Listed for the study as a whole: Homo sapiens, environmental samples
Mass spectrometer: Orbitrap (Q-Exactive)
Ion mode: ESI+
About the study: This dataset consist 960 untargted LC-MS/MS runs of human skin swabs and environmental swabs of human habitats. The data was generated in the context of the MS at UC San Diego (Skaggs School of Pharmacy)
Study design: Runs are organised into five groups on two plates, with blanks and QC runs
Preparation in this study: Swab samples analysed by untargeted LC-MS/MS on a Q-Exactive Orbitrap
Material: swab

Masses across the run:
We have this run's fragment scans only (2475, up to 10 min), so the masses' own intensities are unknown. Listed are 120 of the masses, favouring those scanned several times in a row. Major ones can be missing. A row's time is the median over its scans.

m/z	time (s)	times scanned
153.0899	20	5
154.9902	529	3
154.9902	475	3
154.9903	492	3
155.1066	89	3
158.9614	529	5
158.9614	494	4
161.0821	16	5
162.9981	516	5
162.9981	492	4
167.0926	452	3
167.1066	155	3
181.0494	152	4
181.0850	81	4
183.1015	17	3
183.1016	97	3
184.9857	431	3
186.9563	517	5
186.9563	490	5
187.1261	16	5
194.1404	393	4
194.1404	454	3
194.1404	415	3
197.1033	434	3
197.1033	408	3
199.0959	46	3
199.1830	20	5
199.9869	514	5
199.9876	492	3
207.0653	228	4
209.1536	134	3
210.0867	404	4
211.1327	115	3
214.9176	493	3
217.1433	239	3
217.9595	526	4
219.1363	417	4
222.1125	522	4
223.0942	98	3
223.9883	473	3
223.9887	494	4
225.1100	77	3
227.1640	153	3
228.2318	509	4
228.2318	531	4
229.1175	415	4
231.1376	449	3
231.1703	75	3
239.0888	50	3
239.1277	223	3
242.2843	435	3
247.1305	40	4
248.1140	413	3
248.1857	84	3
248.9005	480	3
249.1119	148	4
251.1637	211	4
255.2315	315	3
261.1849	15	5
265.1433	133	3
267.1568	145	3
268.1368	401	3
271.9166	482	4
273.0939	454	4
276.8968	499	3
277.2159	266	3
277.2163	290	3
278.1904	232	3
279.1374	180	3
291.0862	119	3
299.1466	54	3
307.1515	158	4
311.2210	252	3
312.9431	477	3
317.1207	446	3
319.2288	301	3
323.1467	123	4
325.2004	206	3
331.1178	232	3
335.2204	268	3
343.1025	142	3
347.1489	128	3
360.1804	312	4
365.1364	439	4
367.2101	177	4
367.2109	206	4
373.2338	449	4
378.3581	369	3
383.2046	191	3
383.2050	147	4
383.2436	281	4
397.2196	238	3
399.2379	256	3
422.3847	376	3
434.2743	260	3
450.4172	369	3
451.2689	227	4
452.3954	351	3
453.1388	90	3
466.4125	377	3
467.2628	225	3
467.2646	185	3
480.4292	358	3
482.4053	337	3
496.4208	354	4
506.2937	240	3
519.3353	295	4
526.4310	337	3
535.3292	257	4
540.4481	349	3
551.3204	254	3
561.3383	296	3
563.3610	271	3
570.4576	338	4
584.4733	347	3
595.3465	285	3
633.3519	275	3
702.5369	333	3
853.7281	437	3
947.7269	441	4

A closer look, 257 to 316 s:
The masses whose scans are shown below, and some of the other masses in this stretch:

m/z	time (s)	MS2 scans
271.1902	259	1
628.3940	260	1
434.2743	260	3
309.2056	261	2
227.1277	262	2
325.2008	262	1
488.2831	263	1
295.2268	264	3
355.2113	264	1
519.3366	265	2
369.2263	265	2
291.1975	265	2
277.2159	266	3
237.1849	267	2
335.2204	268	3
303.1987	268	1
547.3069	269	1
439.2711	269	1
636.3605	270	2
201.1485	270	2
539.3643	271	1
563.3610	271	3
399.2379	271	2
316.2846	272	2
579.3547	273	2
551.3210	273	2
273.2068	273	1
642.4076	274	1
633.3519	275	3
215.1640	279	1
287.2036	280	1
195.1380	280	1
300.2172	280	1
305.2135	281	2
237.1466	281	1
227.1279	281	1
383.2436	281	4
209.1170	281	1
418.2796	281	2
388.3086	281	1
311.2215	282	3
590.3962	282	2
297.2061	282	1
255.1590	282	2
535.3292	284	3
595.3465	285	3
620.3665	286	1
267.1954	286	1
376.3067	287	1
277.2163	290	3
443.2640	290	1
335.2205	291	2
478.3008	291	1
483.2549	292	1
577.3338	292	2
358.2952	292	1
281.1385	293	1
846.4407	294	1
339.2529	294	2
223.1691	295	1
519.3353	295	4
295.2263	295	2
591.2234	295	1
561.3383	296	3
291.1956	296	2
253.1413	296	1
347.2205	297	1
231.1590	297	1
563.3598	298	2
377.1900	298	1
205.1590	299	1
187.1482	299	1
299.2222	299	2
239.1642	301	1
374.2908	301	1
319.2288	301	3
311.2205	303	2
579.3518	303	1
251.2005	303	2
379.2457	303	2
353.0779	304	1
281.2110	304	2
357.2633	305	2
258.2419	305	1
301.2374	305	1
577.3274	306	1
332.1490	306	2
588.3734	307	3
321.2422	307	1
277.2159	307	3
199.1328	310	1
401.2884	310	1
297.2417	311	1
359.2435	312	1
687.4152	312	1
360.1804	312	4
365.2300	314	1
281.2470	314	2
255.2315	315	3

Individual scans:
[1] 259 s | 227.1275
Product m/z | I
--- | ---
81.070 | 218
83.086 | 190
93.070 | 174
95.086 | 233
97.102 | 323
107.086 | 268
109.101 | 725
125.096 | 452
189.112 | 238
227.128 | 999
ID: The ion is C12H19O4+.

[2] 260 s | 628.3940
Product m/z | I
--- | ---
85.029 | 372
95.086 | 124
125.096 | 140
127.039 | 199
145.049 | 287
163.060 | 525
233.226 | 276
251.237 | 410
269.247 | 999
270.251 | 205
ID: Low-mass fragments fit 127.039 C6H7O3+, 95.086 C7H11+, 85.029 C4H5O2+.

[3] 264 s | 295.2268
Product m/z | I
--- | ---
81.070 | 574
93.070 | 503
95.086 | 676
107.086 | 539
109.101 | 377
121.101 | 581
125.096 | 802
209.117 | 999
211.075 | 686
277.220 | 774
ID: C18H31O3+; most likely C18H30O3 as [M+H]+. No structure assigned.

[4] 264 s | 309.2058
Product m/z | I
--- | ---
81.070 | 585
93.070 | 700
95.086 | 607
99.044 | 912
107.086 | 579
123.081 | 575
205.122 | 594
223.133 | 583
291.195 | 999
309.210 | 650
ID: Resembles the [M+H-H2O]+ spectrum of FA 18:3;O2 (m/z 293.2111); the precursor differs by +O. Ion formula C18H29O4+. The scaffold is a hypothesis.

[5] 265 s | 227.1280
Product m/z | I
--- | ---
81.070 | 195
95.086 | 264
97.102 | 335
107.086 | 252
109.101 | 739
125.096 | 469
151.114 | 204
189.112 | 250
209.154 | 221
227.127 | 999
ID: The ion is C12H19O4+.

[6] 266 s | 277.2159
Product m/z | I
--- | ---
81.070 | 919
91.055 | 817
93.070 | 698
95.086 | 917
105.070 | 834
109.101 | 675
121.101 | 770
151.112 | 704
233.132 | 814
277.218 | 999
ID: Elutes with scan 3, and together they fit one molecule, C18H30O3, as [M+H]+ there and [M+H-H2O]+ here. That would make the ion C18H29O2+.

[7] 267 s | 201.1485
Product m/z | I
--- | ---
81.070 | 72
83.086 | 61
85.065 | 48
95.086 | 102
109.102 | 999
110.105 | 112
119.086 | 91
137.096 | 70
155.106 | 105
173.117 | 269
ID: C11H21O3+; most likely C11H20O3 as [M+H]+. No structure assigned. Class: Fatty Acyls.
Ranked candidates for C11H20O3 [M+H]+: Ethyl 9-oxononanoate, CCOC(=O)CCCCCCCC=O 27%; none of these 73%

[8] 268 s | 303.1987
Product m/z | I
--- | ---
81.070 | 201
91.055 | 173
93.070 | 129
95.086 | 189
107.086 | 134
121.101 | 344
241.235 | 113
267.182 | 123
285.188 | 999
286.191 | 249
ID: Losses from the precursor: H2O to 285.188. Best ion formula, uncertain: C16H31O3S+.

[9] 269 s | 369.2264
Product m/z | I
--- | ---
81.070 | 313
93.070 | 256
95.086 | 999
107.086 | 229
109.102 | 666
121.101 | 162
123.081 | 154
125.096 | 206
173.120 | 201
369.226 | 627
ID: The ion is C20H33O6+. This ion alone may not settle the call.

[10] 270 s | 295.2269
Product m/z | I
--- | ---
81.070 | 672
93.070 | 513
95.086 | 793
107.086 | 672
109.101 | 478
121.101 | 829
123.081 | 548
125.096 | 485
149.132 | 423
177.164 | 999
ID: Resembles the [M+H-H2O]+ spectrum of FA 18:3;O2 (m/z 293.2111); the precursor differs by +H2. That gives C18H31O3+. The scaffold is a hypothesis.

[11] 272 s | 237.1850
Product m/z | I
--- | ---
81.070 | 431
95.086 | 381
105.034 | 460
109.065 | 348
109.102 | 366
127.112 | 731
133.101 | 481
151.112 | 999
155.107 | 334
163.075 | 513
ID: The ion is C15H25O2+.

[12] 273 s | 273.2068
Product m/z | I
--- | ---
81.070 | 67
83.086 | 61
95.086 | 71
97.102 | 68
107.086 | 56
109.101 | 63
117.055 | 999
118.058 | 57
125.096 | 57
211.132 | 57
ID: The ion is C15H29O4+. This ion alone may not settle the call.

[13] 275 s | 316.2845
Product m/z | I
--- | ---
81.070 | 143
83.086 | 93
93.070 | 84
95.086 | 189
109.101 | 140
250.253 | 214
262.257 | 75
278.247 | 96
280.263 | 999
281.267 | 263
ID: C18H38NO3+; most likely C18H37NO3 as [M+H]+. No structure assigned.

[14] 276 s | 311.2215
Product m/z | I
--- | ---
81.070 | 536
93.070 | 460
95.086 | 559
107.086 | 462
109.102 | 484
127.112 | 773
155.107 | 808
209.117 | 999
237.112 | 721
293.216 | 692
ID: The ion is C18H31O4+.

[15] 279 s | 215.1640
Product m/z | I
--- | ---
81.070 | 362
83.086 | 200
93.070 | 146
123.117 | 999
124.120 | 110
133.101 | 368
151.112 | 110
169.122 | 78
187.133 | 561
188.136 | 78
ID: C12H23O3+; most likely C12H22O3 as [M+H]+. No structure assigned. Class: Fatty Acyls.
Ranked candidates for C12H22O3 [M+H]+: ethyl 9-oxodecanoate, CCOC(=O)CCCCCCCC(C)=O 43%; none of these 57%

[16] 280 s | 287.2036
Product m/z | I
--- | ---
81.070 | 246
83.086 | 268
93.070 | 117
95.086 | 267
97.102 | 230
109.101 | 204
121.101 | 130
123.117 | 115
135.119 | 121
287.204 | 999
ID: Low-mass fragments fit 109.101 C8H13+, 97.102 C7H13+, 95.086 C7H11+, 83.086 C6H11+, 81.070 C6H9+. Formula candidates: C16H31O2S+, score 0.77.

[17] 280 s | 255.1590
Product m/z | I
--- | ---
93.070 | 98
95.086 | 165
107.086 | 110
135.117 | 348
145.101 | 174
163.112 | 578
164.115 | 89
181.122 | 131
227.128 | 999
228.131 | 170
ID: C14H23O4+; most likely C14H22O4 as [M+H]+. No structure assigned.

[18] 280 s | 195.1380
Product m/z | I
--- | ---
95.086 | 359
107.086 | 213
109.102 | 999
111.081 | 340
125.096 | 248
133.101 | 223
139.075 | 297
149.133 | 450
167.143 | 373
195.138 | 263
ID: C12H19O2+; most likely C12H18O2 as [M+H]+. No structure assigned.

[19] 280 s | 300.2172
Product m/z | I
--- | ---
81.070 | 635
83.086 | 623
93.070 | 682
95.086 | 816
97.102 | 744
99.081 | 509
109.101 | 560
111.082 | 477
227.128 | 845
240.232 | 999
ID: The ion is C16H30NO4+.

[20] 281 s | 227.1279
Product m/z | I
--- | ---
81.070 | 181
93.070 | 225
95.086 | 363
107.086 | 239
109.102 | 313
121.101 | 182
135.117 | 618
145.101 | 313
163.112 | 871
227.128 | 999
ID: The ion is C12H19O4+.

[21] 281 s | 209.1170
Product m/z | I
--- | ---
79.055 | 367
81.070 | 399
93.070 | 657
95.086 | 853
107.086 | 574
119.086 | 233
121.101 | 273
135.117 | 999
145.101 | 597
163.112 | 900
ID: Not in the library, but it fragments like Dihydroactinidiolide (CC1(C)CCCC2(C)OC(=O)C=C12) offset by +27.9949 = +CO. That gives C12H16O3 ([M+H]+). The formula is firmer than the structure.

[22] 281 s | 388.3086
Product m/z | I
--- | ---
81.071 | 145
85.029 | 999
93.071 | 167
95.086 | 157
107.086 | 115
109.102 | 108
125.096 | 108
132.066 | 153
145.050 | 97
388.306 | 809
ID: Low-mass fragments fit 132.066 C5H10NO3+, 95.086 C7H11+, 93.071 C7H9+, 85.029 C4H5O2+, 81.071 C6H9+.

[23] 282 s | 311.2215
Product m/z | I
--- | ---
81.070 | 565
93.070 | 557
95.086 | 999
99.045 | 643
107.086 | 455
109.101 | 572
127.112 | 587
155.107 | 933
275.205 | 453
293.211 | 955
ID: The ion is C18H31O4+.

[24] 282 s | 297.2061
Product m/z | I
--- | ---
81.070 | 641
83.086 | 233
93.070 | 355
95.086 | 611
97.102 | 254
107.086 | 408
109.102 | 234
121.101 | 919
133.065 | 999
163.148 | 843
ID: The ion is C17H29O4+.

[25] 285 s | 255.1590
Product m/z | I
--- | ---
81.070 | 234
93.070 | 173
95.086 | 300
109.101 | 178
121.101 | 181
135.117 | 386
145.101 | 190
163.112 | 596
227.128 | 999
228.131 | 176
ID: C14H23O4+; most likely C14H22O4 as [M+H]+. No structure assigned.

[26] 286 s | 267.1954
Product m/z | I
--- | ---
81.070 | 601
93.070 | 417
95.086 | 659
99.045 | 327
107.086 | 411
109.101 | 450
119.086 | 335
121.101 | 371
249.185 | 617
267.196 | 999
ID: The ion is C16H27O3+.

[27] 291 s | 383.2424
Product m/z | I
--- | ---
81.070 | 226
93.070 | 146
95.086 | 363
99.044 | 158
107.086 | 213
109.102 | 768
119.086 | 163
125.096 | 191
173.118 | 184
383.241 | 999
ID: Best ion formula, uncertain: C21H35O6+.

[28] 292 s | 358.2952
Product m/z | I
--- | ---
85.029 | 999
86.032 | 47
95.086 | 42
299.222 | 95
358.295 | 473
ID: acylcarnitine; CAR 13:0; C20H39NO4; [M+H]+.

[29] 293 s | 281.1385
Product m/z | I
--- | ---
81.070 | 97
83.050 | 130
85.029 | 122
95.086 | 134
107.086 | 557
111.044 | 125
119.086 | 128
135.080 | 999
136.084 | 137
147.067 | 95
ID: The ion is C15H21O5+.
Ranked candidates for C15H22O6 [M+H-H2O]+: Cc1ccc(C2OC(CO)C(O)C(C(O)CO)O2)cc1C 9%; Cc1ccc(C2OCC(O)C(C(O)C(O)CO)O2)c(C)c1 5%; none of these 86%

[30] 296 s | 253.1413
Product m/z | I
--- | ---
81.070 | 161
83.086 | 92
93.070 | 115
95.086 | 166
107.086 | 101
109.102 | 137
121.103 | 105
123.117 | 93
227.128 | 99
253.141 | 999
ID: [M+Na]+ of C12H22O4; a weak lead is Diethyl suberate, CCOC(=O)CCCCCCC(=O)OCC or something close to it. Class: Fatty Acyls. This ion alone may not settle the call.

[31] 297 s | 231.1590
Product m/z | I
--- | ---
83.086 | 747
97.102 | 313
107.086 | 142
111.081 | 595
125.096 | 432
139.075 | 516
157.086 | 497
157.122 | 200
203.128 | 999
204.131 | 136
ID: Elutes with scan 30, and together they fit one molecule, C12H22O4, as [M+Na]+ there and [M+H]+ here. So this ion is probably C12H23O4+.
Ranked candidates for C12H22O4 [M+H]+: Diethyl suberate, CCOC(=O)CCCCCCC(=O)OCC 44%; Dodecanedioic acid, O=C(O)CCCCCCCCCCC(=O)O 4%; none of these 52%

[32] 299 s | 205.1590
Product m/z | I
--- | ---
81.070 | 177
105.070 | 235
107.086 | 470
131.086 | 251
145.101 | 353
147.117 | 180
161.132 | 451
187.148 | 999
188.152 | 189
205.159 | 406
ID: The ion is C14H21O+.

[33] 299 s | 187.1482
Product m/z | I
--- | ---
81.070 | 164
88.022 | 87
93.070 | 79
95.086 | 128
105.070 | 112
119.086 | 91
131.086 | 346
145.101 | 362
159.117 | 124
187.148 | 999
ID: The ion is C14H19+.

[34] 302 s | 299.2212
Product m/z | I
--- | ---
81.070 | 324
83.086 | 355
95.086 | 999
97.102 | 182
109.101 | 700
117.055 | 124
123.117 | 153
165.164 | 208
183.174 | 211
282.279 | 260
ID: The ion is C17H31O4+.

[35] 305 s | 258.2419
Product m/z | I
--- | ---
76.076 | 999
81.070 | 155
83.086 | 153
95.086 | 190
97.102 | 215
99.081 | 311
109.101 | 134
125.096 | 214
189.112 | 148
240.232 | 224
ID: The ion is C15H32NO2+.

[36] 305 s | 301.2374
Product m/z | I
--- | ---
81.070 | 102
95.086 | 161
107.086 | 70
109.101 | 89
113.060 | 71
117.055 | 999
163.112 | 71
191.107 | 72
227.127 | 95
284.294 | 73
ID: The ion is C17H33O4+.

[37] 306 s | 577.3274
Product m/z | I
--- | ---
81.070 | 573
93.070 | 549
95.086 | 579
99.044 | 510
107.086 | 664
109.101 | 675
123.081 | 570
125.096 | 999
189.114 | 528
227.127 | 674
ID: Low-mass fragments fit 109.101 C8H13+, 107.086 C8H11+, 95.086 C7H11+, 93.070 C7H9+, 81.070 C6H9+.

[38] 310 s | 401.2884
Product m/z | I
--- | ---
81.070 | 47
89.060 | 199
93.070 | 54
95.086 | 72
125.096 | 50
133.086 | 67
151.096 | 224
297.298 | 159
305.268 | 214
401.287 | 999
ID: Low-mass fragments fit 133.086 C6H13O3+, 95.086 C7H11+, 93.070 C7H9+, 89.060 C4H9O2+, 81.070 C6H9+. Possible markers: 133.086 (polyethylene glycol unit), 89.060 (polyethylene glycol unit).

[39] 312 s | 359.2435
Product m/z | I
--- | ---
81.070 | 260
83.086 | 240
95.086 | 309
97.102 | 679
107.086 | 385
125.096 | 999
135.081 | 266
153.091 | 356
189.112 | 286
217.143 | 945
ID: C19H35O6+; most likely C19H34O6 as [M+H]+. No structure assigned. Class: Fatty Acyls.
Ranked candidates for C19H34O6 [M+H]+: CCOC(=O)CCCCCCCC(=O)OCCCCCCCC(=O)O (in silico) 15%; CCOC(=O)CCCCCCCOC(=O)CCCCCCCC(=O)O (in silico) 4%; none of these 81%

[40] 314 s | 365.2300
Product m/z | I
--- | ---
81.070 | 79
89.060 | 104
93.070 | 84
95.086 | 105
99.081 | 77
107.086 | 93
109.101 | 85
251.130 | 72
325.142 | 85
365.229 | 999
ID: The ion is C19H34NaO5+. This ion alone may not settle the call.

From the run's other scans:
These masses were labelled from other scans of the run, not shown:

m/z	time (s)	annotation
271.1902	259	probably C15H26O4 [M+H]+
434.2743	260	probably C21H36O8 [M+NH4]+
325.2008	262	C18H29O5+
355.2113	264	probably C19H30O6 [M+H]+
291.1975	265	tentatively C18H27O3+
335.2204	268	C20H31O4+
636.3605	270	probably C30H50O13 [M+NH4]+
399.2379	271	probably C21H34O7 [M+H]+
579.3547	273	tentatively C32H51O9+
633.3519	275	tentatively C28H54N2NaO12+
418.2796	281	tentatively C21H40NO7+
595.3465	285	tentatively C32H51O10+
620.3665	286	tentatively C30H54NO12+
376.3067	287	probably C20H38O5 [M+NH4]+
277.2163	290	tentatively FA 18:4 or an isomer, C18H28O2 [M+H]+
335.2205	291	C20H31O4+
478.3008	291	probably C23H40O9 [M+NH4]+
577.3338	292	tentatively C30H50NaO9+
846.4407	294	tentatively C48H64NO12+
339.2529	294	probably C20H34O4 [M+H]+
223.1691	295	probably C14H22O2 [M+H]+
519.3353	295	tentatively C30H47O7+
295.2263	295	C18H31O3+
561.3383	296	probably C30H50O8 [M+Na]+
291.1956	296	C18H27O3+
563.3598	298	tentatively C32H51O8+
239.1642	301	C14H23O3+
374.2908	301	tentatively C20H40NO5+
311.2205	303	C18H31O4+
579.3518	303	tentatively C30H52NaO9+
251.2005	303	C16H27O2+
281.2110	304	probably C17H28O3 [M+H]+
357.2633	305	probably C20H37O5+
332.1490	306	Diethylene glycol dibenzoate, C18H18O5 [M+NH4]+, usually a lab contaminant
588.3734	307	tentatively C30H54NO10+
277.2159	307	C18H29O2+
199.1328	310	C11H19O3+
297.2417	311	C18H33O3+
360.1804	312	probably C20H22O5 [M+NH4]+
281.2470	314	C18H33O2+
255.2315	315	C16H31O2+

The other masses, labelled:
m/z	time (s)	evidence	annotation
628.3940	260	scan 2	no label
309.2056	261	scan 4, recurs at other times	C18H29O4+ (perhaps background, or a peak's tail)
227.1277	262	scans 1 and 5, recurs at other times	C12H19O4+ (perhaps background, or a peak's tail)
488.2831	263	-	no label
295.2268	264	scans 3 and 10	probably C18H30O3 [M+H]+
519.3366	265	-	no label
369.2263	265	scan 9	probably C20H33O6+
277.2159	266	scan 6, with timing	probably [M+H-H2O]+ of the molecule that gives 295.2268 (C18H30O3)
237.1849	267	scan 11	C15H25O2+
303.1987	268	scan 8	tentatively C16H31O3S+
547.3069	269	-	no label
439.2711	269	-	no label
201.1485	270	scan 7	probably C11H20O3 [M+H]+
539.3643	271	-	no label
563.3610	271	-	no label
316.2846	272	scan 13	probably C18H37NO3 [M+H]+
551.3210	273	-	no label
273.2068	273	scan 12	probably C15H29O4+
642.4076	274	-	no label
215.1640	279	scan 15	probably C12H22O3 [M+H]+
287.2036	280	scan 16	no label
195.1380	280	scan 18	probably C12H18O2 [M+H]+
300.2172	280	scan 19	C16H30NO4+
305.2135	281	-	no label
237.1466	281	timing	probably [M+Na]+ of the molecule that gives 215.1640 (C12H22O3)
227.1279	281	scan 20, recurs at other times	C12H19O4+ (perhaps background, or a peak's tail)
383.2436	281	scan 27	tentatively C21H35O6+
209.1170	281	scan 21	probably C12H16O3 [M+H]+
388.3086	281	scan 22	no label
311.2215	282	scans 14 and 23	C18H31O4+
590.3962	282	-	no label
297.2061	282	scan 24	C17H29O4+
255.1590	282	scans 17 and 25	probably C14H22O4 [M+H]+
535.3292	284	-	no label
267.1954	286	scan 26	C16H27O3+
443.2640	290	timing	probably [M+H-H2O]+ of the molecule that gives 478.3008 (C23H40O9)
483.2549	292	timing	probably [M+Na]+ of the molecule that gives 478.3008 (C23H40O9)
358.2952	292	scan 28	CAR 13:0, C20H39NO4 [M+H]+
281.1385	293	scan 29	C15H21O5+
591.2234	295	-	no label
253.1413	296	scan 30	tentatively Diethyl suberate or an isomer, C12H22O4 [M+Na]+
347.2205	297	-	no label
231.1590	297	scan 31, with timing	probably [M+H]+ of the molecule that gives 253.1413 (tentatively Diethyl suberate or an isomer)
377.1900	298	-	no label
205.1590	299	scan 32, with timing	probably [M+H-H2O]+ of the molecule that gives 223.1691 (C14H22O2)
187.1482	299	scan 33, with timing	probably [M+H-2H2O]+ of the molecule that gives 223.1691 (C14H22O2)
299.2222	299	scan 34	C17H31O4+
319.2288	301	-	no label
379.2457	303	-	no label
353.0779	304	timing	probably [M+K]+ of the molecule that gives 332.1490 (Diethylene glycol dibenzoate), usually a lab contaminant
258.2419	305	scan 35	C15H32NO2+
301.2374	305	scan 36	C17H33O4+
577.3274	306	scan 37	no label
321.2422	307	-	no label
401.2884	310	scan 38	no label
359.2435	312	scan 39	probably C19H34O6 [M+H]+
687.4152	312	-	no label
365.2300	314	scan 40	probably C19H34NaO5+

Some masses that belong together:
- At 264 s, 2 masses probably come from one molecule, C18H30O3: 295.2268 [M+H]+ and 277.2159 [M+H-H2O]+.
- At 279 s, 2 masses probably come from one molecule, C12H22O3: 215.1640 [M+H]+ and 237.1466 [M+Na]+.
- At 291 s, 3 masses probably come from one molecule, C23H40O9: 478.3008 [M+NH4]+, 483.2549 [M+Na]+ and 443.2640 [M+H-H2O]+.
- At 295 s, 3 masses probably come from one molecule, C14H22O2: 223.1691 [M+H]+, 205.1590 [M+H-H2O]+ and 187.1482 [M+H-2H2O]+.
- At 296 s, 2 masses probably come from one molecule, tentatively Diethyl suberate or an isomer (C12H22O4): 253.1413 [M+Na]+ and 231.1590 [M+H]+.
- At 306 s, 2 masses probably come from one molecule, Diethylene glycol dibenzoate (C18H18O5), usually a lab contaminant: 332.1490 [M+NH4]+ and 353.0779 [M+K]+.